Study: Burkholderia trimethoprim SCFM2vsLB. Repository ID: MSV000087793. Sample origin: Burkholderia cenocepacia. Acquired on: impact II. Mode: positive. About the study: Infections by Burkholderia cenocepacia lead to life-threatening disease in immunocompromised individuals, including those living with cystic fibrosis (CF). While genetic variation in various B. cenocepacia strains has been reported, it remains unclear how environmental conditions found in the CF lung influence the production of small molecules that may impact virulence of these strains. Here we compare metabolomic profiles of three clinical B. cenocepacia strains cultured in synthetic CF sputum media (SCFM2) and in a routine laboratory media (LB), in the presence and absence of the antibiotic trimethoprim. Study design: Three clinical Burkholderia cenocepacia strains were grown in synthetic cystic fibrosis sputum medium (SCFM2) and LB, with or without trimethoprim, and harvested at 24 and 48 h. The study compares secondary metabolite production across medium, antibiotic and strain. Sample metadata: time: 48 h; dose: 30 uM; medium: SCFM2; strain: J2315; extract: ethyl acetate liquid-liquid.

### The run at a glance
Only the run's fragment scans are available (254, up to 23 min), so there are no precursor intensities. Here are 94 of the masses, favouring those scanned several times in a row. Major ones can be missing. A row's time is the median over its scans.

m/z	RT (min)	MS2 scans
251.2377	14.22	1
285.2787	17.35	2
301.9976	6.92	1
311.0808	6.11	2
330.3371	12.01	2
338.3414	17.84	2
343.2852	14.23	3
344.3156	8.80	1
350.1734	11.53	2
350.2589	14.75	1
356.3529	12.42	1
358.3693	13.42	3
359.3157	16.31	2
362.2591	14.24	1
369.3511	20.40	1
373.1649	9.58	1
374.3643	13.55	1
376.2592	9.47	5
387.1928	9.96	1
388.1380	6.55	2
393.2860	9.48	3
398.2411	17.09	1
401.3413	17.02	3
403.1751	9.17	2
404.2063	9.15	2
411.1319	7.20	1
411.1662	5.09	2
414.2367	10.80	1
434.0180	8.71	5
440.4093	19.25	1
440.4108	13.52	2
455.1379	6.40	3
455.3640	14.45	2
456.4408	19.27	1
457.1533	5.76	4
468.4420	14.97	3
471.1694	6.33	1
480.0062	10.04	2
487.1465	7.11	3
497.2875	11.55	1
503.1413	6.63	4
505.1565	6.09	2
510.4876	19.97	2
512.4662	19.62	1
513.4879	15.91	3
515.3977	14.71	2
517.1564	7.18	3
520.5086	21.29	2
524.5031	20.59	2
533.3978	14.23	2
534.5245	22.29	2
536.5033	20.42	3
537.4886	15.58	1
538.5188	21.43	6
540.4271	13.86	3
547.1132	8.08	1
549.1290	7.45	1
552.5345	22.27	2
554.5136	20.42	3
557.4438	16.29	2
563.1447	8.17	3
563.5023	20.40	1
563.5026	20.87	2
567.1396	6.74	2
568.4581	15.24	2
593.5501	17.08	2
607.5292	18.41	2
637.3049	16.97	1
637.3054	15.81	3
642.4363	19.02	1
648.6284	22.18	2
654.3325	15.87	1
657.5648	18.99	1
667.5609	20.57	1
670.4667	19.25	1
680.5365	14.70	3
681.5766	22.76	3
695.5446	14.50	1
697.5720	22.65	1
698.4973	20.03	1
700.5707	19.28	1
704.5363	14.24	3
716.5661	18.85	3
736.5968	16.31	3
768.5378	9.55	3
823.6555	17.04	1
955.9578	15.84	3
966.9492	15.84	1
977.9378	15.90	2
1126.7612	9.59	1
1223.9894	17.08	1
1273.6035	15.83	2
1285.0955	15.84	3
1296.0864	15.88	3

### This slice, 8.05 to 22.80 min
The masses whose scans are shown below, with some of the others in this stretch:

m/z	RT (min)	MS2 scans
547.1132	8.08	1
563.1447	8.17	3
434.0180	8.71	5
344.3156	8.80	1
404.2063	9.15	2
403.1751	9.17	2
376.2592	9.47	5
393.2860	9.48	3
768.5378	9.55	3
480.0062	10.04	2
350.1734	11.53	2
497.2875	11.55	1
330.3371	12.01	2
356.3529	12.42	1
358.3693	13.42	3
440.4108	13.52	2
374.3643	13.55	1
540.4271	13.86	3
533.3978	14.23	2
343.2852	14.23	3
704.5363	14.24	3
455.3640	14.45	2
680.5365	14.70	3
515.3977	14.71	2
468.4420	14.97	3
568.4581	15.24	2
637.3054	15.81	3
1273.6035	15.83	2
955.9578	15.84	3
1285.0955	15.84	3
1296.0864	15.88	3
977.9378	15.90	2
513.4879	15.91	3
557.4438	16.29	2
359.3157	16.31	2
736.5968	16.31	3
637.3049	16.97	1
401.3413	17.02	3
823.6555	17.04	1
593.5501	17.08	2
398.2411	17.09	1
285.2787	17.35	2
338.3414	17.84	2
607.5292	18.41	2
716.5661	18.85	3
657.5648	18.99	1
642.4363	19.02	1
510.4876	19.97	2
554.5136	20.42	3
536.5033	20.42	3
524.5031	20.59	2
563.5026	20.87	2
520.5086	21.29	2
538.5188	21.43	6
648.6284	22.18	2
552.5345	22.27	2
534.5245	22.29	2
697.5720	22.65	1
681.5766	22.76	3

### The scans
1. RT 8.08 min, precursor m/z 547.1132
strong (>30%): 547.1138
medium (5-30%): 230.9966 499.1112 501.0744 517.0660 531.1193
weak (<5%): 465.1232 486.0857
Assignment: Neutral losses: C2H6O to 501.0744, CH4S to 499.1112. Candidate ion formulas, none certain: C18H27O19+, score 0.46. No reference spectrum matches.

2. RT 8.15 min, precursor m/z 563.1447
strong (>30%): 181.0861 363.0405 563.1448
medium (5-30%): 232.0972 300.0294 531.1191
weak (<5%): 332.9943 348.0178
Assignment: Neutral losses: CH4O to 531.1191. Candidate ion formulas, none certain: C23H33O12P2+, score 0.33. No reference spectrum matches.

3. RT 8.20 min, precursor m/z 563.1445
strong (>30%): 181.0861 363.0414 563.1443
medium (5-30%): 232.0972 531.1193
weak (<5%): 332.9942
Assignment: Candidate ion formulas, none certain: C23H33O12P2+, score 0.36. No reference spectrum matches.

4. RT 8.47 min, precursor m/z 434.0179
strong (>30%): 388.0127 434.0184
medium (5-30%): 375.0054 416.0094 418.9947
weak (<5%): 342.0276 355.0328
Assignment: Neutral losses: H2O to 416.0094, CH2O2 to 388.0127. Candidate ion formulas, none certain: C14H12NO15+, score 0.63; C20H14Cl2NO6+, score 0.16; C18H12NO10S+, score 0.14. If C14H12NO15+: assigned ions: 416.0094 C14H10NO14+, 388.0127 C13H10NO13+. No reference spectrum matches.

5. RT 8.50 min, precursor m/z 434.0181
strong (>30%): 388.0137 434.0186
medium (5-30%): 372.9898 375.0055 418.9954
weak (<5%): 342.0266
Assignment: Neutral losses: CH2O2 to 388.0137. Candidate ion formulas, none certain: C14H12NO15+, score 0.12; C18H12NO10S+, score 0.09; C20H14Cl2NO6+, score 0.09. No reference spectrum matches.

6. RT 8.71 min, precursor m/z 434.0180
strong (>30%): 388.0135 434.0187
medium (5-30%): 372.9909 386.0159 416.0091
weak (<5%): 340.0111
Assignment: Neutral losses: H2O to 416.0091, CH2O2 to 388.0135, CH4S to 386.0159. Candidate ion formulas, none certain: C14H12NO15+, score 0.40; C12H13NNaO15+, score 0.36; C20H14Cl2NO6+, score 0.09. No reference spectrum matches.

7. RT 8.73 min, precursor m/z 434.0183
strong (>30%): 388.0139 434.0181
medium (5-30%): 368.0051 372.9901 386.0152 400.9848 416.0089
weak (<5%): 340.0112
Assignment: Neutral losses: H2O to 416.0089, CH2O2 to 388.0139, CH4S to 386.0152. Candidate ion formulas, none certain: C14H12NO15+, score 0.38; C12H13NNaO15+, score 0.35; C20H14Cl2NO6+, score 0.13. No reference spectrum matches.

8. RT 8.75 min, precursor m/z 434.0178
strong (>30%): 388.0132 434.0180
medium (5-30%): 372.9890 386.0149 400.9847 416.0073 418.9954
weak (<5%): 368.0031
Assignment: Neutral losses: H2O to 416.0073, CH2O2 to 388.0132, CH4S to 386.0149. Candidate ion formulas, none certain: C12H13NNaO15+, score 0.41; C14H12NO15+, score 0.37; C18H12NO10S+, score 0.10. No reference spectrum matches.

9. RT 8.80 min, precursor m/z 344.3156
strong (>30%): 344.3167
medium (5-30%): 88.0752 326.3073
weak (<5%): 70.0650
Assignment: Likely formula C20H41NO3 ([M+H]+, ion C20H42NO3+).
Fragment ions: 70.0650: C4H8N+; 88.0752: C4H10NO+; 326.3073: C20H40NO2+ (loss of H2O); 344.3167: C20H42NO3+ (precursor)

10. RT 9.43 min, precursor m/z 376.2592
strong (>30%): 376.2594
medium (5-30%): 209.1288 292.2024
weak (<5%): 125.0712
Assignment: Likely CC(C)(C)C(=O)Nc1cc(NC(=O)C(C)(C)C)cc(NC(=O)C(C)(C)C)c1 (C21H33N3O3, [M+H]+). Likely class: Benzene and substituted derivatives.
Structure candidates for C21H33N3O3 [M+H]+, most likely first: CC(C)(C)C(=O)Nc1cc(NC(=O)C(C)(C)C)cc(NC(=O)C(C)(C)C)c1 0.70; not listed 0.30
Fragment ions: 125.0712: C6H9N2O+; 209.1288: C11H17N2O2+; 376.2594: C21H34N3O3+ (precursor)

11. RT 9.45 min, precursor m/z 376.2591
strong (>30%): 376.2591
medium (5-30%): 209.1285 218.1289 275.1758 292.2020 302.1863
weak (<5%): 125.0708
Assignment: [M+H]+ of C21H33N3O3; best candidate, uncertain: CC(C)(C)C(=O)Nc1cc(NC(=O)C(C)(C)C)cc(NC(=O)C(C)(C)C)c1. Likely class: Benzene and substituted derivatives.
Structure candidates for C21H33N3O3 [M+H]+, most likely first: CC(C)(C)C(=O)Nc1cc(NC(=O)C(C)(C)C)cc(NC(=O)C(C)(C)C)c1 0.68; not listed 0.32
Fragment ions: 125.0708: C6H9N2O+; 209.1285: C11H17N2O2+; 218.1289: C12H16N3O+; 275.1758: C16H23N2O2+; 292.2020: C16H26N3O2+ (loss of C5H8O); 302.1863: C17H24N3O2+ (loss of C4H10O); 376.2591: C21H34N3O3+ (precursor)

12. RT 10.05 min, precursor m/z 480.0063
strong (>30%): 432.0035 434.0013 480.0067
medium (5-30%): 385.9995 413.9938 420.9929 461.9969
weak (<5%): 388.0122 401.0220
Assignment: Reads as metal adduct ion.

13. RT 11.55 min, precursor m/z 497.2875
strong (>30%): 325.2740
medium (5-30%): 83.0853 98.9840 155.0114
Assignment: Best ion formula, uncertain: C23H46O9P+.
Fragment ions: 83.0853: C6H11+; 98.9840: H4O4P+; 325.2740: C20H37O3+

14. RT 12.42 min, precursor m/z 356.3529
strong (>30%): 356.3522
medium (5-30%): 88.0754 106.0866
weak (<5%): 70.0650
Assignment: Ion formula C22H46NO2+; adduct and structure open. This scan alone may not settle the call.
Structure candidates, most likely first: n-oleyldiethanolamine, CCCCCCCCC=CCCCCCCCCN(CCO)CCO as [M+H]+ 0.37; 16-cyclohexylhexadecanoic acid, O=C(O)CCCCCCCCCCCCCCCC1CCCCC1 as [M+NH4]+ 0.17; not listed 0.46
Fragment ions: 70.0650: C4H8N+; 88.0754: C4H10NO+; 106.0866: C4H12NO2+; 356.3522: C22H46NO2+ (precursor)

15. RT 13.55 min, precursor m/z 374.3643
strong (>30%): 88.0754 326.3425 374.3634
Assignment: [M+H]+ of C22H47NO3; a weak lead is N,N-bis(2-hydroxyethyl)octadecan-1-amine oxide, CCCCCCCCCCCCCCCCCC[N+]([O-])(CCO)CCO or something close to it. This scan alone may not settle the call.
Fragment ions: 88.0754: C4H10NO+; 326.3425: C21H44NO+ (loss of CH4O2); 374.3634: C22H48NO3+ (precursor)

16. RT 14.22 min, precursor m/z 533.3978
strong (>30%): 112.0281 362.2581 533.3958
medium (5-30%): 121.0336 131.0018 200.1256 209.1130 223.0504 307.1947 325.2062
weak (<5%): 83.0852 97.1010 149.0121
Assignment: Candidate ion formulas, none certain: C28H57N2O5S+, score 0.14. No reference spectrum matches.

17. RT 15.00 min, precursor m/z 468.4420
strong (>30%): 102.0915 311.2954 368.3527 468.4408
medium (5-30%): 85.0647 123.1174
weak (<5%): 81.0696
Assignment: Likely CCCCCCCCCCCCCCCCCC(=O)OCCN1C(C)(C)CC(O)CC1(C)C or a close isomer (C29H57NO3, [M+H]+).
Fragment ions: 81.0696: C6H9+; 85.0647: C5H9O+; 102.0915: C5H12NO+; 123.1174: C9H15+; 311.2954: C20H39O2+; 368.3527: C23H46NO2+; 468.4408: C29H58NO3+ (precursor)

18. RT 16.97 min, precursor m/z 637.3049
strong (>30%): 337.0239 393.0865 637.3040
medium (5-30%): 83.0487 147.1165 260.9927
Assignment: Candidate ion formulas, none certain: C33H49O10S+, score 0.09. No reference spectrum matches.

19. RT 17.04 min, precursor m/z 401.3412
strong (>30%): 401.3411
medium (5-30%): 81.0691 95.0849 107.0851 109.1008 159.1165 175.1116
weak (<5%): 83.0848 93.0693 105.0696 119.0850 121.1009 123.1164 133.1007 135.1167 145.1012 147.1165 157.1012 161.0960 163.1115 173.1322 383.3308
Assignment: [M+H]+ of 7-Oxocholesterol (C27H44O2); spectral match. CC(C)CCCC(C)C1CCC2C3C(=O)C=C4CC(O)CCC4(C)C3CCC12C Could also be Calcidiol (C=C1CCC(O)CC1=CC=C1CCCC2(C)C1CCC2C(C)CCCC(C)(C)O).
Fragment ions: 81.0691: C6H9+; 83.0848: C6H11+; 93.0693: C7H9+; 95.0849: C7H11+; 105.0696: C8H9+; 107.0851: C8H11+; 109.1008: C8H13+; 119.0850: C9H11+; 121.1009: C9H13+; 123.1164: C9H15+; 133.1007: C10H13+; 135.1167: C10H15+; 145.1012: C11H13+; 147.1165: C11H15+; 157.1012: C12H13+; 159.1165: C12H15+; 161.0960: C11H13O+; 163.1115: C11H15O+; 173.1322: C13H17+; 175.1116: C12H15O+; 383.3308: C27H43O+ (loss of H2O); 401.3411: C27H45O2+ (precursor)

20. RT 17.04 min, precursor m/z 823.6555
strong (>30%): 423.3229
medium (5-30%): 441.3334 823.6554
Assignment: Appears at about the same time as scan 19, and the two masses fit one molecule, C27H44O2, as [M+H]+ there and [2M+Na]+ here. So this ion is probably C54H88NaO4+.

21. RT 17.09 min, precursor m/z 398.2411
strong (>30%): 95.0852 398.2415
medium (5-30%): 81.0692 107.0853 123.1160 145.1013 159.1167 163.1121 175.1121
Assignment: [M+Na]+ of C21H33N3O3; best candidate, uncertain: CC(C)(C)C(=O)Nc1cc(NC(=O)C(C)(C)C)cc(NC(=O)C(C)(C)C)c1. This ion alone may not settle the call.
Fragment ions: 95.0852: C7H11+; 107.0853: C8H11+; 145.1013: C11H13+; 159.1167: C12H15+; 163.1121: C11H15O+; 175.1121: C12H15O+; 398.2415: C21H33N3NaO3+ (precursor)

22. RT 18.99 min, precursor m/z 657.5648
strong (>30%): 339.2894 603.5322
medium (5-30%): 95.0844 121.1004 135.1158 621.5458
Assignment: Best ion formula, uncertain: C39H77O7+.
Fragment ions: 95.0844: C7H11+; 121.1004: C9H13+; 135.1158: C10H15+; 339.2894: C21H39O3+; 603.5322: C39H71O4+ (loss of 3 H2O); 621.5458: C39H73O5+ (loss of 2 H2O)

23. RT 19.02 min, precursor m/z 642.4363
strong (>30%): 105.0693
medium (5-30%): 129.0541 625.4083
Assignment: Best ion formula, uncertain: C38H60NO7+.
Structure candidates for C38H56O7 [M+NH4]+, most likely first: CCCCCCCCCCCCCCCC(=O)OCC(O)C1OC(c2ccc(C)cc2)OC2COC(c3ccc(C)cc3)OC21 (in silico) 0.16; not listed 0.84
Fragment ions: 105.0693: C8H9+; 129.0541: C6H9O3+; 625.4083: C38H57O7+ (loss of NH3)

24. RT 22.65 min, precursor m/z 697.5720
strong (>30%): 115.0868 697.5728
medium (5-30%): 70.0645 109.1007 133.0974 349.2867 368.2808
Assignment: Fragments with one fitting formula: 115.0868 C5H11N2O+, 70.0645 C4H8N+. Possible markers: 70.0645 (proline immonium). Candidate ion formulas, none certain: C40H77N2O7+, score 0.13. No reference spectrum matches.

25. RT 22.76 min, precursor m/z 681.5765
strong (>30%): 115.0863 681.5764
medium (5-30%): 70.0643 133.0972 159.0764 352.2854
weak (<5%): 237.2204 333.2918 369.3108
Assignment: [M+H]+ of C40H76N2O6; a weak lead is CCCCCCCCCCCCCC(CC(=O)NC(CCCN)C(=O)O)OC(=O)CC(O)CCCCCCCC1CC1CCCCCC or something close to it. Likely class: Carboxylic acids and derivatives.
Fragment ions: 70.0643: C4H8N+; 115.0863: C5H11N2O+; 133.0972: C5H13N2O2+; 159.0764: C6H11N2O3+; 333.2918: C21H37N2O+; 352.2854: C21H38NO3+; 681.5764: C40H77N2O6+ (precursor)

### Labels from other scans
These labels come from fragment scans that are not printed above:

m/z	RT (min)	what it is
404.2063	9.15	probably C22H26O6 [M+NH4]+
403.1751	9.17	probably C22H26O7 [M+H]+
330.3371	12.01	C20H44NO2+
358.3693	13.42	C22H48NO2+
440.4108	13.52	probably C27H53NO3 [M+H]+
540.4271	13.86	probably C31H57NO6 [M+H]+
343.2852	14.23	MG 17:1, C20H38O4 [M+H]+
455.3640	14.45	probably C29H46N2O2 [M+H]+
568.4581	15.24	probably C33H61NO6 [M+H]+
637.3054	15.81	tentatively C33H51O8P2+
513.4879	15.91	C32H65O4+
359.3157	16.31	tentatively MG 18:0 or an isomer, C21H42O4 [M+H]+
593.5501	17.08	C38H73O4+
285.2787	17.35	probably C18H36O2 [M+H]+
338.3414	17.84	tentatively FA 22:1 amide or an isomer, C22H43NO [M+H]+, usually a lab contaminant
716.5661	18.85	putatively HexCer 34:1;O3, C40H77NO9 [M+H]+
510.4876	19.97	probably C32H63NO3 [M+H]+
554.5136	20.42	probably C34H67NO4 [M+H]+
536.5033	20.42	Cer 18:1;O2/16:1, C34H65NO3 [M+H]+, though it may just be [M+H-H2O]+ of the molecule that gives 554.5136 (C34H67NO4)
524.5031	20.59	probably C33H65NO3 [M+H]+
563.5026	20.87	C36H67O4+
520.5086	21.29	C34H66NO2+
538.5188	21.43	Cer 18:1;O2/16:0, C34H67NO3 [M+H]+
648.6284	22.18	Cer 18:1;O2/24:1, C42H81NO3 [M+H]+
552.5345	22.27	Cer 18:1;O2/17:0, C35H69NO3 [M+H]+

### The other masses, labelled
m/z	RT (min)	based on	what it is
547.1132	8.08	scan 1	unknown
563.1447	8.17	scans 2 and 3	unknown
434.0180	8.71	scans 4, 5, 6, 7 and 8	unknown
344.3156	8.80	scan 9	probably C20H41NO3 [M+H]+
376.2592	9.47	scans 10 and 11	likely CC(C)(C)C(=O)Nc1cc(NC(=O)C(C)(C)C)cc(NC(=O)C(C)(C)C)c1, C21H33N3O3 [M+H]+, usually a lab contaminant
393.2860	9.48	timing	probably [M+NH4]+ of the molecule that gives 376.2592 (C21H33N3O3), usually a lab contaminant
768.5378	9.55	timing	probably [2M+NH4]+ of the molecule that gives 376.2592 (C21H33N3O3), usually a lab contaminant
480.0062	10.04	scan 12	probably a metal adduct ion
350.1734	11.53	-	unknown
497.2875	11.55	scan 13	tentatively C23H46O9P+
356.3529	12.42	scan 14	probably C22H46NO2+
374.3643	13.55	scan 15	tentatively N,N-bis(2-hydroxyethyl)octadecan-1-amine oxide or an isomer, C22H47NO3 [M+H]+, usually a lab contaminant
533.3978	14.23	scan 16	unknown
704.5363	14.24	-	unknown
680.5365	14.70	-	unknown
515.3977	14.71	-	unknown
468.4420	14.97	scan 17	likely CCCCCCCCCCCCCCCCCC(=O)OCCN1C(C)(C)CC(O)CC1(C)C or an isomer, C29H57NO3 [M+H]+, usually a lab contaminant
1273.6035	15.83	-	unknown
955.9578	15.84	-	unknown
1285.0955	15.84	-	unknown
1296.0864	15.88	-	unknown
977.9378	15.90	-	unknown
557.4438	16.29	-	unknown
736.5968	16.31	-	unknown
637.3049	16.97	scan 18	unknown
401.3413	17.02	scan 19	putatively 7-Oxocholesterol or an isomer, C27H44O2 [M+H]+
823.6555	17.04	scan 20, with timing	probably [2M+Na]+ of the molecule that gives 401.3413 (putatively 7-Oxocholesterol or an isomer)
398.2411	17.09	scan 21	tentatively CC(C)(C)C(=O)Nc1cc(NC(=O)C(C)(C)C)cc(NC(=O)C(C)(C)C)c1, C21H33N3O3 [M+Na]+, usually a lab contaminant
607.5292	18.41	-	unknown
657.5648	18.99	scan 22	tentatively C39H77O7+
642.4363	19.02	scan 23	tentatively C38H60NO7+
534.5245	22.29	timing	probably [M+H-H2O]+ of the molecule that gives 552.5345 (Cer 18:1;O2/17:0)
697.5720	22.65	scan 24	unknown
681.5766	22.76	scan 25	tentatively CCCCCCCCCCCCCC(CC(=O)NC(CCCN)C(=O)O)OC(=O)CC(O)CCCCCCCC1CC1CCCCCC or an isomer, C40H76N2O6 [M+H]+

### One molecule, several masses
- At 9.47 min, 3 masses probably come from one molecule, likely CC(C)(C)C(=O)Nc1cc(NC(=O)C(C)(C)C)cc(NC(=O)C(C)(C)C)c1 (C21H33N3O3), usually a lab contaminant: 376.2592 [M+H]+, 393.2860 [M+NH4]+ and 768.5378 [2M+NH4]+.
- At 17.02 min, 2 masses probably come from one molecule, putatively 7-Oxocholesterol or an isomer (C27H44O2): 401.3413 [M+H]+ and 823.6555 [2M+Na]+.
- At 22.27 min, 2 masses probably come from one molecule, Cer 18:1;O2/17:0 (C35H69NO3): 552.5345 [M+H]+ and 534.5245 [M+H-H2O]+.